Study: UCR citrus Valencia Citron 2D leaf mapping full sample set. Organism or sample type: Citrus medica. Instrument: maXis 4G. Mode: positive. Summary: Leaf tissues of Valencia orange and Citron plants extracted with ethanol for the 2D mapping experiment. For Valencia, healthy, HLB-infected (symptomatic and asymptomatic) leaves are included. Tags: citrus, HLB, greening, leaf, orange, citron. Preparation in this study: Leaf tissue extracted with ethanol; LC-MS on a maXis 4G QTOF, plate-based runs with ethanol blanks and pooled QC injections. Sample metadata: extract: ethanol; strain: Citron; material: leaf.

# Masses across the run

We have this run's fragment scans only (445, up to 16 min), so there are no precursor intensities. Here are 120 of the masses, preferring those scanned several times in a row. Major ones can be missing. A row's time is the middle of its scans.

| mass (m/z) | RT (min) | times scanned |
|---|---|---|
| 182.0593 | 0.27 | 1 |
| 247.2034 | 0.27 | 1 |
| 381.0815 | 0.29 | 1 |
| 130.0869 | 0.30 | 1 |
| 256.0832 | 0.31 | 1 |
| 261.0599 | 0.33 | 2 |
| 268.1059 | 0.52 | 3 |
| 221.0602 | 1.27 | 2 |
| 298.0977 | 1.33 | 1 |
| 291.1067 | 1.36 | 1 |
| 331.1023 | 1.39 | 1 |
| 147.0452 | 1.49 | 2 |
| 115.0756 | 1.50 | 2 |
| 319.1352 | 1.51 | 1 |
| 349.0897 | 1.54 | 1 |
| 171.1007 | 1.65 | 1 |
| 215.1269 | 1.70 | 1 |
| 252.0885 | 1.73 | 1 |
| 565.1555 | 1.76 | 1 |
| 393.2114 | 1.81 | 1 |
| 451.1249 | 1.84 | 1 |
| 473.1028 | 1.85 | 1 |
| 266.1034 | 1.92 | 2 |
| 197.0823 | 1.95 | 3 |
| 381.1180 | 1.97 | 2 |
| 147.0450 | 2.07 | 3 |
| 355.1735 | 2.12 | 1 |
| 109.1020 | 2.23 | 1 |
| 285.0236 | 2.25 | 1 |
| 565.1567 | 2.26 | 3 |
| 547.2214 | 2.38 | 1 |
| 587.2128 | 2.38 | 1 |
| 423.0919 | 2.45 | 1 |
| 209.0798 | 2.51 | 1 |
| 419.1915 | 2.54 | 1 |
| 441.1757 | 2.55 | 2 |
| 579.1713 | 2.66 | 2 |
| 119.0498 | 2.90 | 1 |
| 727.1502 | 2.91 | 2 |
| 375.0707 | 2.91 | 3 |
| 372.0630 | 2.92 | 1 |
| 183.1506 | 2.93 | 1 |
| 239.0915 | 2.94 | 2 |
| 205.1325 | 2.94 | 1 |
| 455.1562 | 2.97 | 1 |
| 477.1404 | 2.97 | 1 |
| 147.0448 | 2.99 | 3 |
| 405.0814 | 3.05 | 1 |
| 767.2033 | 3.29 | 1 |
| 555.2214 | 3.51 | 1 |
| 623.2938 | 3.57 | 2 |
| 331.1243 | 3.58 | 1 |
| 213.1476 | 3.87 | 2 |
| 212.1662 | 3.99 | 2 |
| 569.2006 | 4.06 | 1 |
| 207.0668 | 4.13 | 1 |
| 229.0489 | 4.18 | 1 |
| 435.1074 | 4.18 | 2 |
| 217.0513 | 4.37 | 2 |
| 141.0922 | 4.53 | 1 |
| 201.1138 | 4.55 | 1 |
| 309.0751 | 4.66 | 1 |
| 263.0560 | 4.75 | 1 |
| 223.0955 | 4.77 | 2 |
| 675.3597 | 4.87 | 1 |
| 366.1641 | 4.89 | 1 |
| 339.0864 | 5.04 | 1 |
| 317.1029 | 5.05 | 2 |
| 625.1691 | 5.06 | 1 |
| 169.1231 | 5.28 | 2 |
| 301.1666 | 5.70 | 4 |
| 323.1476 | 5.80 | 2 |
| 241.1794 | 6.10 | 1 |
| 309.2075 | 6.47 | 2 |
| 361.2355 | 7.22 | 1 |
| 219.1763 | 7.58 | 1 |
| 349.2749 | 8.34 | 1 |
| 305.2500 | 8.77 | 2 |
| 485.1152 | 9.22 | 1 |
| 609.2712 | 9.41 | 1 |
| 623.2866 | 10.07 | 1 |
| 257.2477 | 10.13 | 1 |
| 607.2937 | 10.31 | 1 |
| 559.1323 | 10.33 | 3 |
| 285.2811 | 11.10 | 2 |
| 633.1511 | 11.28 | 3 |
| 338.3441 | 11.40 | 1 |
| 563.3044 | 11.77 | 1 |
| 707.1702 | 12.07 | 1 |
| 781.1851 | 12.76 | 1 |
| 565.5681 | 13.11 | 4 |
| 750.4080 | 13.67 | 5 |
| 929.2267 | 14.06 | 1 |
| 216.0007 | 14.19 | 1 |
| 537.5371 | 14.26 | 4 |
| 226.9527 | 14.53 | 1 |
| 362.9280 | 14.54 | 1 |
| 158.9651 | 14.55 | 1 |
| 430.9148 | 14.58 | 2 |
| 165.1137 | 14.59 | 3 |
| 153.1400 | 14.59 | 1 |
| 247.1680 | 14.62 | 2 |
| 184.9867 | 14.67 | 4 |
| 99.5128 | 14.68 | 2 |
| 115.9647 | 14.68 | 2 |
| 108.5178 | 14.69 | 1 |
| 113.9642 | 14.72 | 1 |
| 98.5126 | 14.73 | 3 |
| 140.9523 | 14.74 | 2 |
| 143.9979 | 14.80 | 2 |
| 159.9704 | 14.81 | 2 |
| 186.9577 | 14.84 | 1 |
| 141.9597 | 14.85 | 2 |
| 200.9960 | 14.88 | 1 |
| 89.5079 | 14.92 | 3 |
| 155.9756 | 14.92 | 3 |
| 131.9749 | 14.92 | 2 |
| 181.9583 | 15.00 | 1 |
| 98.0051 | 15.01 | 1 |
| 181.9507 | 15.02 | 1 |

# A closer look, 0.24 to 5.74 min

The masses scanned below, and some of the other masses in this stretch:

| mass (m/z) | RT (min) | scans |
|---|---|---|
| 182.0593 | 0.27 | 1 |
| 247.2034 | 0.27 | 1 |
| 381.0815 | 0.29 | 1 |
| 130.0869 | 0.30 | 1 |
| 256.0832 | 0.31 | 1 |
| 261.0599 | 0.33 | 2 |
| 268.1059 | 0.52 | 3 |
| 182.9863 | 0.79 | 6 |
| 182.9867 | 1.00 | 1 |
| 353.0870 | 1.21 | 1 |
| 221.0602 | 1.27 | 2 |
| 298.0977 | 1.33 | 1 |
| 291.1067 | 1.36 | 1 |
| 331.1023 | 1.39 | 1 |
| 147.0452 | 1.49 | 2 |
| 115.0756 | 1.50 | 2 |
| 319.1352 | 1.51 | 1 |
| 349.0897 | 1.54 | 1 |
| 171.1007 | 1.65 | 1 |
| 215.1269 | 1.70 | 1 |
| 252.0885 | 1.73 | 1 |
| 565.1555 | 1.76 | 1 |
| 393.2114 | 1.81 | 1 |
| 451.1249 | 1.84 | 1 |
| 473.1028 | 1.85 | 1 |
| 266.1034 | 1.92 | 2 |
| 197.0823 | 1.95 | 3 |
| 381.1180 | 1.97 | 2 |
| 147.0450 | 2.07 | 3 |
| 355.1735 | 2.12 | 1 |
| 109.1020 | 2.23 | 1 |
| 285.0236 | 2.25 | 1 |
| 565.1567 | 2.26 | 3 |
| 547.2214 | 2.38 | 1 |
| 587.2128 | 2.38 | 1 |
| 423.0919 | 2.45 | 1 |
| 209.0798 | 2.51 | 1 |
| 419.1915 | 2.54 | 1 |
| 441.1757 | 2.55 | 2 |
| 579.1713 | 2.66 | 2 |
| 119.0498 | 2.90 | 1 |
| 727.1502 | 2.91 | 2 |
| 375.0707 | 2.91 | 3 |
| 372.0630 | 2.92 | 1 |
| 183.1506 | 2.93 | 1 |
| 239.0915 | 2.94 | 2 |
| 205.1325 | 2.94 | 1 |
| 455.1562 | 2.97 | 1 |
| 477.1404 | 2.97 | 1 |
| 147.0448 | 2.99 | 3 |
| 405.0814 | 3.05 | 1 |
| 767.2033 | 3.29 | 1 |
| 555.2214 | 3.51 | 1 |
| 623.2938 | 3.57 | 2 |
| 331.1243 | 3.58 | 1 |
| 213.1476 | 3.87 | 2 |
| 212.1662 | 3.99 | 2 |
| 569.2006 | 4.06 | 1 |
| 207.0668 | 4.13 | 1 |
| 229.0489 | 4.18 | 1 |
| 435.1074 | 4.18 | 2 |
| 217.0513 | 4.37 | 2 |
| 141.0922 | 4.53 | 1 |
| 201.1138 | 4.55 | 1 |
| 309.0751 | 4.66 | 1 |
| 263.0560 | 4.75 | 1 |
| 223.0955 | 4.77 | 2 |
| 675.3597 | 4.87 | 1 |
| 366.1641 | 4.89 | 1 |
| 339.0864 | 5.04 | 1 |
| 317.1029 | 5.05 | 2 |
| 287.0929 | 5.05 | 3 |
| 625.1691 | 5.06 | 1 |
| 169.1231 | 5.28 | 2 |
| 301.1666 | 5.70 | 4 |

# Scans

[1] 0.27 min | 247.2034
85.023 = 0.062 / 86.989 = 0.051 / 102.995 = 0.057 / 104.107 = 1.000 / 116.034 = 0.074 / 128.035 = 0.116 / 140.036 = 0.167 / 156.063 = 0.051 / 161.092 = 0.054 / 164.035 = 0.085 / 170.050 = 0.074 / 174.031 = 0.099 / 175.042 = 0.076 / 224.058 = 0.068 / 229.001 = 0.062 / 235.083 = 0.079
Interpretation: Formula: undetermined. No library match.

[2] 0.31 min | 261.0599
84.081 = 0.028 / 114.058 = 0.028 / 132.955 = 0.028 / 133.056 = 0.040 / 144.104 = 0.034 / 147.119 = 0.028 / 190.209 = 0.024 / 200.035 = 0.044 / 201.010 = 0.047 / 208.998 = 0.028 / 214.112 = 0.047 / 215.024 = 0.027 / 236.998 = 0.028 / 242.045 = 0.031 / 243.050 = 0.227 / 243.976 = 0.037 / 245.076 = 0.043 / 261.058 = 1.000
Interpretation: Losses from the precursor: H2O to 243.050. Formula: undetermined. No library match.

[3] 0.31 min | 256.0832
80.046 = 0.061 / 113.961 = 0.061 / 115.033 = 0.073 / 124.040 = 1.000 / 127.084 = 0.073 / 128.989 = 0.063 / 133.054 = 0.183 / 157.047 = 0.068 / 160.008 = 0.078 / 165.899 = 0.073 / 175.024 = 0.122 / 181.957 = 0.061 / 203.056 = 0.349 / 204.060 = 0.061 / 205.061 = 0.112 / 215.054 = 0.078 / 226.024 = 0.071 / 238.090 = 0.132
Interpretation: Losses from the precursor: C5H8O4 to 124.040. Formula: undetermined. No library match.

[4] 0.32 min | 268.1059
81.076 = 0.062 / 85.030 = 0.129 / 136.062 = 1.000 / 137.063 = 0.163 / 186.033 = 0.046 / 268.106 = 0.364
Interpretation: Tentatively Adenosine, Nc1ncnc2c1ncn2C1OC(CO)C(O)C1O or a related isomer (C10H13N5O4, [M+H]+). This scan alone may not settle the call.
Possible structures for C10H13N5O4 [M+H]+ (probability): 30% Adenosine, Nc1ncnc2c1ncn2C1OC(CO)C(O)C1O; 3% 4-(6-aminopurin-9-yl)-2-(hydroxymethyl)oxolane-3,4-diol, Nc1ncnc2c1ncn2C1(O)COC(CO)C1O; 67% not listed
Fragment ions: m/z 136.062 C5H6N5+; m/z 268.106 C10H14N5O4+ precursor

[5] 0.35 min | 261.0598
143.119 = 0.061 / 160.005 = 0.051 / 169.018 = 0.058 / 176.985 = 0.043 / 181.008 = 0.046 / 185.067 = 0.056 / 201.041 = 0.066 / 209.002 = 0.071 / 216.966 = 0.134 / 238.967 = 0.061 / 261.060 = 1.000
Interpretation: Ion formula probably C8H14NaO8+. This scan alone may not settle the call.

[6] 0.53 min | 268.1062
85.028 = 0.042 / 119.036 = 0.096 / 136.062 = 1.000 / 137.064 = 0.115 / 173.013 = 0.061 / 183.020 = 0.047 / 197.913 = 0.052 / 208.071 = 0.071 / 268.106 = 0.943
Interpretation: [M+H]+ of C10H13N5O4, probably Adenosine, Nc1ncnc2c1ncn2C1OC(CO)C(O)C1O.
Possible structures for C10H13N5O4 [M+H]+ (probability): 74% Adenosine, Nc1ncnc2c1ncn2C1OC(CO)C(O)C1O; 26% not listed
Fragment ions: m/z 85.028 C4H5O2+; m/z 136.062 C5H6N5+ protonated adenine; m/z 208.071 C9H10N3O3+; m/z 268.106 C10H14N5O4+ precursor

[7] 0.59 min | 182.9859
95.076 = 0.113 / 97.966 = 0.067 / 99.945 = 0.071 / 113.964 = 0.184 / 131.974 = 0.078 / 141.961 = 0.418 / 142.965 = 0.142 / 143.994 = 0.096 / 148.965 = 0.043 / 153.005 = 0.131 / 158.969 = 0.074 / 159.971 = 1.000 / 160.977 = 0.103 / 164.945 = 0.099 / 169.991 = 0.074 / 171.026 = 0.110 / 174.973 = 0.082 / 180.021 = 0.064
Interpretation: Reads as inorganic or metal-containing ion.

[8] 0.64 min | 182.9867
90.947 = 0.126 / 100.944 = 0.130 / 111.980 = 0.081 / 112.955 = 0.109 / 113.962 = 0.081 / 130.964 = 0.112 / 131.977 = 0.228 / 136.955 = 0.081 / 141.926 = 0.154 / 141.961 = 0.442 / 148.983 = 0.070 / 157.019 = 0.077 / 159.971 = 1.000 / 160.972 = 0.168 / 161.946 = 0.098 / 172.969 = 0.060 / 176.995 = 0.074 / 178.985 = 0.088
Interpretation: Reads as inorganic or metal-containing ion.

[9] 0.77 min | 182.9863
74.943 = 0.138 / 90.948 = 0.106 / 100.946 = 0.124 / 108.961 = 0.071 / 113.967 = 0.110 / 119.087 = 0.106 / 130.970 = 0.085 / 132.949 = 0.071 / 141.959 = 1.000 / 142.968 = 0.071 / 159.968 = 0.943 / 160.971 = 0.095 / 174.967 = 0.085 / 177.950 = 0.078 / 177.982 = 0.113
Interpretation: Reads as inorganic or metal-containing ion.

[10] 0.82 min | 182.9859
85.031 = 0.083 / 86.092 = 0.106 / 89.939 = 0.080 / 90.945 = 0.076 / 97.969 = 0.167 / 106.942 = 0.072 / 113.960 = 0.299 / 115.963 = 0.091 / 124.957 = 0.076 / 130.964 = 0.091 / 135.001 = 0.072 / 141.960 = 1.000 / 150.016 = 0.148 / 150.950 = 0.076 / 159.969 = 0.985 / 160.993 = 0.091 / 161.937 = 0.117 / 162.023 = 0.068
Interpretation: Ion formula probably C9H4NaOS+. This scan alone may not settle the call. Much of the strong signal is not assigned to this ion.

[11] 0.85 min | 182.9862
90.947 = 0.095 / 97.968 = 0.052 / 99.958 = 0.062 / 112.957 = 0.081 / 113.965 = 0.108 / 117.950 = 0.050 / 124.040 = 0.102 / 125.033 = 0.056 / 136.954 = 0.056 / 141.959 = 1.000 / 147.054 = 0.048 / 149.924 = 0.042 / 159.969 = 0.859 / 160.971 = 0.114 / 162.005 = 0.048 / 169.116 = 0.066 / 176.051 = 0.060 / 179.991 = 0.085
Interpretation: Reads as inorganic or metal-containing ion.

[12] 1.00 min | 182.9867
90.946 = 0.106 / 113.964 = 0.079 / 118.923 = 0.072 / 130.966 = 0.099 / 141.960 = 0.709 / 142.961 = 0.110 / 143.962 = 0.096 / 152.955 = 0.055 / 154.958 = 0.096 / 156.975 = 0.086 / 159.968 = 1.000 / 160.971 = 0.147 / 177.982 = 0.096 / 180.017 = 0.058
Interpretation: Reads as inorganic or metal-containing ion.

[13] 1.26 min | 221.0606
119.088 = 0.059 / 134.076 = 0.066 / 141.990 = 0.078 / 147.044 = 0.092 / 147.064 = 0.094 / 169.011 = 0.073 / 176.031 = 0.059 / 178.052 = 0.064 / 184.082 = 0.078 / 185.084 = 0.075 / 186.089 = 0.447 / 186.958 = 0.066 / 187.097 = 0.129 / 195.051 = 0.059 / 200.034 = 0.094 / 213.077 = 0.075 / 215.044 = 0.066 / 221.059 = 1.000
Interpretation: Ion formula C10H10ClN4+; adduct and structure open. This scan alone may not settle the call.

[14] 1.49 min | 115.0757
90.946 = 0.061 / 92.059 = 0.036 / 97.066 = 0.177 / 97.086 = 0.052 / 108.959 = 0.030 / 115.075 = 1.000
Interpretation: Ion formula C6H11O2+; adduct and structure open. This scan alone may not settle the call.

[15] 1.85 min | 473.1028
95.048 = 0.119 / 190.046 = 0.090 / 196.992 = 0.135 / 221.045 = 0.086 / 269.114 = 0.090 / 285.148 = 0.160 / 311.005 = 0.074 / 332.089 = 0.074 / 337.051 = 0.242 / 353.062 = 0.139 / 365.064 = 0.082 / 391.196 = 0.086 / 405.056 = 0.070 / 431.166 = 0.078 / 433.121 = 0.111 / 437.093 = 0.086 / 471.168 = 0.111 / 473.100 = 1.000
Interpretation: Ion formula probably C21H22NaO11+. Another ion of the same compound would help confirm this.
Fragment ions: m/z 95.048 C6H7O+; m/z 221.045 C11H9O5+; m/z 337.051 C13H14NaO9+; m/z 473.100 C21H22NaO11+ precursor

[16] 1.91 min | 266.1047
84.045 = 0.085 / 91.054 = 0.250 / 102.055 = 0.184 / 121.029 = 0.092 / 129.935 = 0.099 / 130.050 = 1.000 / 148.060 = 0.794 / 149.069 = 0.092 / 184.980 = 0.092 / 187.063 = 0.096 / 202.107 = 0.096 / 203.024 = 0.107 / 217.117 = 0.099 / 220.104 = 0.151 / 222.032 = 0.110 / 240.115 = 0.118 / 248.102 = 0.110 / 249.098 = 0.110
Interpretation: C13H16NO5+; most likely C13H15NO5 as [M+H]+. No structure assigned. This scan alone may not settle the call.
Possible structures for C13H15NO5 [M+H]+ (probability): 17% N-Phenylacetylglutamic acid, O=C(O)CCC(NC(=O)Cc1ccccc1)C(=O)O; 3% CC(C(=O)O)C(NC(=O)Cc1ccccc1)C(=O)O (in silico); 80% not listed
Fragment ions: m/z 84.045 C4H6NO+; m/z 91.054 C7H7+; m/z 102.055 C4H8NO2+; m/z 121.029 C7H5O2+; m/z 130.050 C5H8NO3+; m/z 148.060 C5H10NO4+

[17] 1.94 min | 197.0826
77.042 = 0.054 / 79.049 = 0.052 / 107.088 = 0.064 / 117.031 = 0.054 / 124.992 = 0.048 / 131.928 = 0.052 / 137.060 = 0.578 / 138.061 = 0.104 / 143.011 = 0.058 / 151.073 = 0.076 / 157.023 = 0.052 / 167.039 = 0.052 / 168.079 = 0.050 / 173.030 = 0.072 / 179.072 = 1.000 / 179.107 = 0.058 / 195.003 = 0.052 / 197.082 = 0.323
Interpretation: Ion formula C10H13O4+; adduct and structure open. This scan alone may not settle the call.

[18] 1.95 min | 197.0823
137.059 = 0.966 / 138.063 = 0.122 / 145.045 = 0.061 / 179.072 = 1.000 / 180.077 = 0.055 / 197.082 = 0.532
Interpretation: Ion formula C10H13O4+; adduct and structure open. This scan alone may not settle the call.

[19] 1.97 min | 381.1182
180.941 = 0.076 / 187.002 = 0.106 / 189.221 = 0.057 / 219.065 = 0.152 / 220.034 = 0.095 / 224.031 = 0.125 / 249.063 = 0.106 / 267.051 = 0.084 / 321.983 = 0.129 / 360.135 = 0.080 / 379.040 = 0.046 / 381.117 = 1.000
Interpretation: Ion formula probably C16H22NaO9+. This scan alone may not settle the call.
Fragment ions: m/z 219.065 C12H11O4+; m/z 267.051 C12H11O7+; m/z 381.117 C16H22NaO9+ precursor

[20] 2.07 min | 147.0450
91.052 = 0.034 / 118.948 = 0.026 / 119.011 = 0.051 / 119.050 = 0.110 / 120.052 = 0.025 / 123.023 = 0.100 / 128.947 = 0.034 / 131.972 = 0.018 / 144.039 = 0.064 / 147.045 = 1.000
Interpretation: Ion formula probably C9H7O2+. This scan alone may not settle the call.

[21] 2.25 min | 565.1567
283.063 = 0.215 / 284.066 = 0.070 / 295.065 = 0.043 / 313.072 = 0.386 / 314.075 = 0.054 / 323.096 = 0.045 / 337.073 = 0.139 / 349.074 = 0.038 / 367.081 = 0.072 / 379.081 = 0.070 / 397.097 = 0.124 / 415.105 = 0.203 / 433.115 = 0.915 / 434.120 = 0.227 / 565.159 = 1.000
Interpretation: Ion formula C26H29O14+; adduct and structure open.

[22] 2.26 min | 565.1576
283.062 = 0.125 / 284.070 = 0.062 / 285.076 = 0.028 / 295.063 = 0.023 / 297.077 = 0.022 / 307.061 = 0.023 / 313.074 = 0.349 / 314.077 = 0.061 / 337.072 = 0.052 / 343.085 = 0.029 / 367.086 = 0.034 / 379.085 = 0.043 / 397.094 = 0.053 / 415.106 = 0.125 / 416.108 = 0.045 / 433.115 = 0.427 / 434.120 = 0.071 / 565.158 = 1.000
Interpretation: Tentatively Isovitexin 2''-O-arabinoside, O=c1cc(-c2ccc(O)cc2)oc2cc(O)c(C3OC(CO)C(O)C(O)C3OC3OCC(O)C(O)C3O)c(O)c12 or a related isomer (C26H28O14, [M+H]+).
Fragment ions: m/z 295.063 C10H15O10+; m/z 297.077 C17H13O5+; m/z 307.061 C18H11O5+; m/z 313.074 C10H17O11+; m/z 337.072 C19H13O6+; m/z 343.085 C11H19O12+; m/z 367.086 C13H19O12+; m/z 379.085 C14H19O12+; m/z 415.106 C14H23O14+; m/z 433.115 C21H21O10+; m/z 565.158 C26H29O14+ precursor

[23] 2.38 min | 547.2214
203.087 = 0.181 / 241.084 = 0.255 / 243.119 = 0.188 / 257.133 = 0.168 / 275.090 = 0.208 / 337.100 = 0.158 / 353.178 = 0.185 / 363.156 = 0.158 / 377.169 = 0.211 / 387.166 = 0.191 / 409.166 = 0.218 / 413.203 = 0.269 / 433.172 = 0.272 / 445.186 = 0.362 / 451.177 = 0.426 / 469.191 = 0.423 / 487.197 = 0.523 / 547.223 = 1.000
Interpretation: Losses from the precursor: C2H4O2 to 487.197. Formula: undetermined. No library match.

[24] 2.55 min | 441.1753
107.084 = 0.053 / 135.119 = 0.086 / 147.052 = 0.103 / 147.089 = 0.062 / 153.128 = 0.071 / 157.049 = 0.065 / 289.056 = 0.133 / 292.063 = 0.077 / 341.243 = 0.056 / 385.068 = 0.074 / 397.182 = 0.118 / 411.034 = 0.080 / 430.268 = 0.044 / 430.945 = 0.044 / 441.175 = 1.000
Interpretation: Ion formula probably C19H30NaO10+. This scan alone may not settle the call.

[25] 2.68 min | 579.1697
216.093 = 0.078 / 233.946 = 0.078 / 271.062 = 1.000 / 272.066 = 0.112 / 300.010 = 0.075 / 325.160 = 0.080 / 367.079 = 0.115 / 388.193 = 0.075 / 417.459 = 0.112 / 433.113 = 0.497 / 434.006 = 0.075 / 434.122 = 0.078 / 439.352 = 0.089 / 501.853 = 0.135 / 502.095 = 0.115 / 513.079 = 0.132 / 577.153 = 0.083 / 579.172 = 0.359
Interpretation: Ion formula probably C27H31O14+. This scan alone may not settle the call.

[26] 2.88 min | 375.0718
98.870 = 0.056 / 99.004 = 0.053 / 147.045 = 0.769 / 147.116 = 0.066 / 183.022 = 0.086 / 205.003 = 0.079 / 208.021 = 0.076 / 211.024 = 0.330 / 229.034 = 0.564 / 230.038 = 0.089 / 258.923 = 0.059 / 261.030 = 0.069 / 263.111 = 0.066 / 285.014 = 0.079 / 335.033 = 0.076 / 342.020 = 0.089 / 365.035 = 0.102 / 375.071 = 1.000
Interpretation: Ion formula probably C16H16NaO9+. This scan alone may not settle the call.
Possible structures for C16H16O9 [M+Na]+ (probability): 18% COC(=O)CC(C(=O)O)C(OC(=O)C=Cc1ccc(O)cc1)C(=O)O; 82% not listed
Fragment ions: m/z 99.004 C2H4NaO3+; m/z 147.045 C9H7O2+; m/z 211.024 C9H7O6+; m/z 229.034 C9H9O7+; m/z 375.071 C16H16NaO9+ precursor

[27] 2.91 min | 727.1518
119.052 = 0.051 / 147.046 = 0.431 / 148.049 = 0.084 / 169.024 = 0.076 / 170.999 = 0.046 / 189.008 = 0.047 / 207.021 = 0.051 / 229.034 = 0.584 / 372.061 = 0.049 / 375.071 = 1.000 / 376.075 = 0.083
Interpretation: Ion formula probably C32H32NaO18+.
Fragment ions: m/z 169.024 C9H6NaO2+; m/z 229.034 C9H9O7+

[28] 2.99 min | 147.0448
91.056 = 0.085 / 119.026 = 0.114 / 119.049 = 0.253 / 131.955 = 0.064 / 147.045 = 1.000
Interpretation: Ion formula C9H7O2+; adduct and structure open.

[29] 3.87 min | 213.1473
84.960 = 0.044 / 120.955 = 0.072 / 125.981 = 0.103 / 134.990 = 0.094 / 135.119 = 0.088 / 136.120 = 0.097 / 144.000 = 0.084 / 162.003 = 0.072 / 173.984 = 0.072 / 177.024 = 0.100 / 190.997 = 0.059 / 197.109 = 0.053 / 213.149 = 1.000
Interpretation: Ion formula probably C12H21O3+. This scan alone may not settle the call.

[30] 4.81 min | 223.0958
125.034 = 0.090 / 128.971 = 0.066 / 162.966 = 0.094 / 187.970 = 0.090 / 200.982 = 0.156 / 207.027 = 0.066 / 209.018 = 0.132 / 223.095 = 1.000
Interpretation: Ion formula probably C12H15O4+. This scan alone may not settle the call.

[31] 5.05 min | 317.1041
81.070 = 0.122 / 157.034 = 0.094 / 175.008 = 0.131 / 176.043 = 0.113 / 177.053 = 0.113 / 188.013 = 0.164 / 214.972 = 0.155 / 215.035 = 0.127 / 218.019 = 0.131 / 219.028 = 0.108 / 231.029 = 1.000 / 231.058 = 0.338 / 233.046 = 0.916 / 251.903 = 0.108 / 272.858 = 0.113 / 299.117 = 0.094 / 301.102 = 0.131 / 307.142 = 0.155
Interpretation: Ion formula C17H17O6+; adduct and structure open. This scan alone may not settle the call.

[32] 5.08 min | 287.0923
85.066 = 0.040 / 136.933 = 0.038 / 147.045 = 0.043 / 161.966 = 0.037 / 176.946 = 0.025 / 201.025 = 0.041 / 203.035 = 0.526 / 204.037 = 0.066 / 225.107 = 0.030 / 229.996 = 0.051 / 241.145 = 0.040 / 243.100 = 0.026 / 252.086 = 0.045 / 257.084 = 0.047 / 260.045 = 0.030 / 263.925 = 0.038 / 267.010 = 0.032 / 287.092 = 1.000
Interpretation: C16H15O5+; most likely C16H14O5 as [M+H]+. No structure assigned. Class: Coumarins and derivatives.
Possible structures for C16H14O5 [M+H]+ (probability): 10% Oxypeucedanin, CC1(C)OC1COc1cc(=O)oc2cc3occc3cc12; 90% not listed
Fragment ions: m/z 203.035 C11H7O4+; m/z 243.100 C15H15O3+; m/z 287.092 C16H15O5+ precursor

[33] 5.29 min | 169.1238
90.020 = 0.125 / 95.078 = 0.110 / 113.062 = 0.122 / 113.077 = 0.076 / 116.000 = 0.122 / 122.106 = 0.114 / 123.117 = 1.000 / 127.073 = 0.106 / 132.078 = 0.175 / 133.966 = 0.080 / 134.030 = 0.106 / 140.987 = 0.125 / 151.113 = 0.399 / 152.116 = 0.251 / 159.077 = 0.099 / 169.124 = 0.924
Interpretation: Losses from the precursor: H2O to 151.113, CH2O2 to 123.117. Formula: undetermined. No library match.

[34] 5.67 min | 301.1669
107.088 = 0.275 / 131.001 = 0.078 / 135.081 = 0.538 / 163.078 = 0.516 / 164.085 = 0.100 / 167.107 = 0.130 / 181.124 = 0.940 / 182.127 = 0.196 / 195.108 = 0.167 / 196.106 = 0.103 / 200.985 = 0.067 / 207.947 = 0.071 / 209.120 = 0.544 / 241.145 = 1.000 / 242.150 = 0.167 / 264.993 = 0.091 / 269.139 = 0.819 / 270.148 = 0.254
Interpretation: Losses from the precursor: CH4O to 269.139, C2H4O2 to 241.145. Formula: undetermined. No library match.

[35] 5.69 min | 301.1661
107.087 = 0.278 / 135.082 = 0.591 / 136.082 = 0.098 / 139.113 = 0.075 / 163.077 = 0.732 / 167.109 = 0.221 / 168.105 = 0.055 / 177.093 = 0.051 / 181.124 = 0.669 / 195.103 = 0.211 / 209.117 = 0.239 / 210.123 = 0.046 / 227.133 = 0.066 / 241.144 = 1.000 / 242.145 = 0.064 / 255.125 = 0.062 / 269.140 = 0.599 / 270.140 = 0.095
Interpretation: Ion formula C15H25O6+; adduct and structure open. This scan alone may not settle the call.

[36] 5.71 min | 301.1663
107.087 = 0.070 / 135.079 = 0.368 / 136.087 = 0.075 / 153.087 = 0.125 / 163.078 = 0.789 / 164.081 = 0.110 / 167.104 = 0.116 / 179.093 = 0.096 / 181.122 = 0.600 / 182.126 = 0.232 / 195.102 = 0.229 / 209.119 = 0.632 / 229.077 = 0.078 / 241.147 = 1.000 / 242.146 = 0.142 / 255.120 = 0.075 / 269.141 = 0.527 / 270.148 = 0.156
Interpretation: Ion formula probably C15H25O6+. Another ion of the same compound would help confirm this. Much of the strong signal is not assigned to this ion.

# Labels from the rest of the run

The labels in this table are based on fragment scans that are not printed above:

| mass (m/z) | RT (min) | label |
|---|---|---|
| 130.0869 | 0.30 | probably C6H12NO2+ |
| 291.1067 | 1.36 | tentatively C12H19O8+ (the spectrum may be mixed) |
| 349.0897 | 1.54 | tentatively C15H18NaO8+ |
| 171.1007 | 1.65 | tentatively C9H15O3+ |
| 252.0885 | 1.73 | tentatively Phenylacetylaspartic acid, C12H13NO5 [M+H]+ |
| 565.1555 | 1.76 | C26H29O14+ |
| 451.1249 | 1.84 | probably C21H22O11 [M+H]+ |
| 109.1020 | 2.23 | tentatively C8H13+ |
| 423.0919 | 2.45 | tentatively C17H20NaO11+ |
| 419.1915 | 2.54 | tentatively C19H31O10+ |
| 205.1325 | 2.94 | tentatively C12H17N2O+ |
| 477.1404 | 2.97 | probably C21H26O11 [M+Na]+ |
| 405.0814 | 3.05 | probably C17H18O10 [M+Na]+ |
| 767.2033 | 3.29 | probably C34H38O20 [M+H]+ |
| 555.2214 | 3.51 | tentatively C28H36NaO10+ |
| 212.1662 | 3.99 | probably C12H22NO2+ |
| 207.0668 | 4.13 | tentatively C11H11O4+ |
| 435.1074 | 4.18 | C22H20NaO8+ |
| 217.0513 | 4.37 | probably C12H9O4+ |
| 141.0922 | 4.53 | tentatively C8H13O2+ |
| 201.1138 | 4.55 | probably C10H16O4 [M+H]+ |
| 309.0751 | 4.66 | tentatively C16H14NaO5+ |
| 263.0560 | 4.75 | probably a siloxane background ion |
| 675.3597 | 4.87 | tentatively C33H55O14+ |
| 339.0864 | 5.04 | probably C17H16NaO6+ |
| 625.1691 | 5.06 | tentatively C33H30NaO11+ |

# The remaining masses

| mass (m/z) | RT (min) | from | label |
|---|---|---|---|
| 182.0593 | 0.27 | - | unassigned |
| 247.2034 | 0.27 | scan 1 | unassigned |
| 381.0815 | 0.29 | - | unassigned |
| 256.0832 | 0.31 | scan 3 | unassigned |
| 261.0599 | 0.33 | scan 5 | tentatively C8H14NaO8+ |
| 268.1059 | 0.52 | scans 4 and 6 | likely Adenosine, C10H13N5O4 [M+H]+ |
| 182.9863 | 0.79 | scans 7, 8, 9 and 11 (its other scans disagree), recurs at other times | probably an inorganic or metal-containing ion (perhaps background, or a peak's tail) |
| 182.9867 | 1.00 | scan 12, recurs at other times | probably an inorganic or metal-containing ion (perhaps background, or a peak's tail) |
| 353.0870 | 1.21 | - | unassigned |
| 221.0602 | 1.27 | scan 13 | probably C10H10ClN4+ |
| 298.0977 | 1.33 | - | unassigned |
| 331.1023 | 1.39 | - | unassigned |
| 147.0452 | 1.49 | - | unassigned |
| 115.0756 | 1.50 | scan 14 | probably C6H11O2+ |
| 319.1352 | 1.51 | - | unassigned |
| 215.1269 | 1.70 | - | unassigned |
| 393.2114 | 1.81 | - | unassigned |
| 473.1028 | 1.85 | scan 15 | tentatively C21H22NaO11+ |
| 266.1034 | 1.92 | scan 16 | probably C13H15NO5 [M+H]+ |
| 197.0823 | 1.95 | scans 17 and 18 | probably C10H13O4+ |
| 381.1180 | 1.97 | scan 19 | tentatively C16H22NaO9+ |
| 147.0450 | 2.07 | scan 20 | tentatively C9H7O2+ |
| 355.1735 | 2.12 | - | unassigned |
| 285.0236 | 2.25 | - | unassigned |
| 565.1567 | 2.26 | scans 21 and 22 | tentatively Isovitexin 2''-O-arabinoside or an isomer, C26H28O14 [M+H]+ |
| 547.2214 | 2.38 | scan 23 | unassigned |
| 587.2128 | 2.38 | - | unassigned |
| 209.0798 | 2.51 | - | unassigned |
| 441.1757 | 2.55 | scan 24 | tentatively C19H30NaO10+ |
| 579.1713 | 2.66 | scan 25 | tentatively C27H31O14+ |
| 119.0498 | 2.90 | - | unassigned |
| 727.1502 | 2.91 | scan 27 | tentatively C32H32NaO18+ |
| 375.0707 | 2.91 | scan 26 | tentatively C16H16NaO9+ |
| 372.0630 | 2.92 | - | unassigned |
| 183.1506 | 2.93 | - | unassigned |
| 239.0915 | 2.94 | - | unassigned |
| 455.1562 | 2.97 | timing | probably [M+H]+ of the molecule that gives 477.1404 (C21H26O11) |
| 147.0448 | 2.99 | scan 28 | probably C9H7O2+ |
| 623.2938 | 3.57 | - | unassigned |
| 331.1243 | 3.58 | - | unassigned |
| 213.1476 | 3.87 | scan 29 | tentatively C12H21O3+ |
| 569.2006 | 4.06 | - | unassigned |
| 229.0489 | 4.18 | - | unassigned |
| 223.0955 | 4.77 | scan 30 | tentatively C12H15O4+ |
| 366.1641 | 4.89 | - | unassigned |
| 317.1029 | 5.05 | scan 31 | probably C17H17O6+ |
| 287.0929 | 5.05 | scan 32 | probably C16H14O5 [M+H]+ |
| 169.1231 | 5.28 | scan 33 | unassigned |
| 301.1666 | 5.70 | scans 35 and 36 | probably C15H25O6+ |

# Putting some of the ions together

- At 2.97 min, 2 masses probably come from one molecule, C21H26O11: 477.1404 [M+Na]+ and 455.1562 [M+H]+.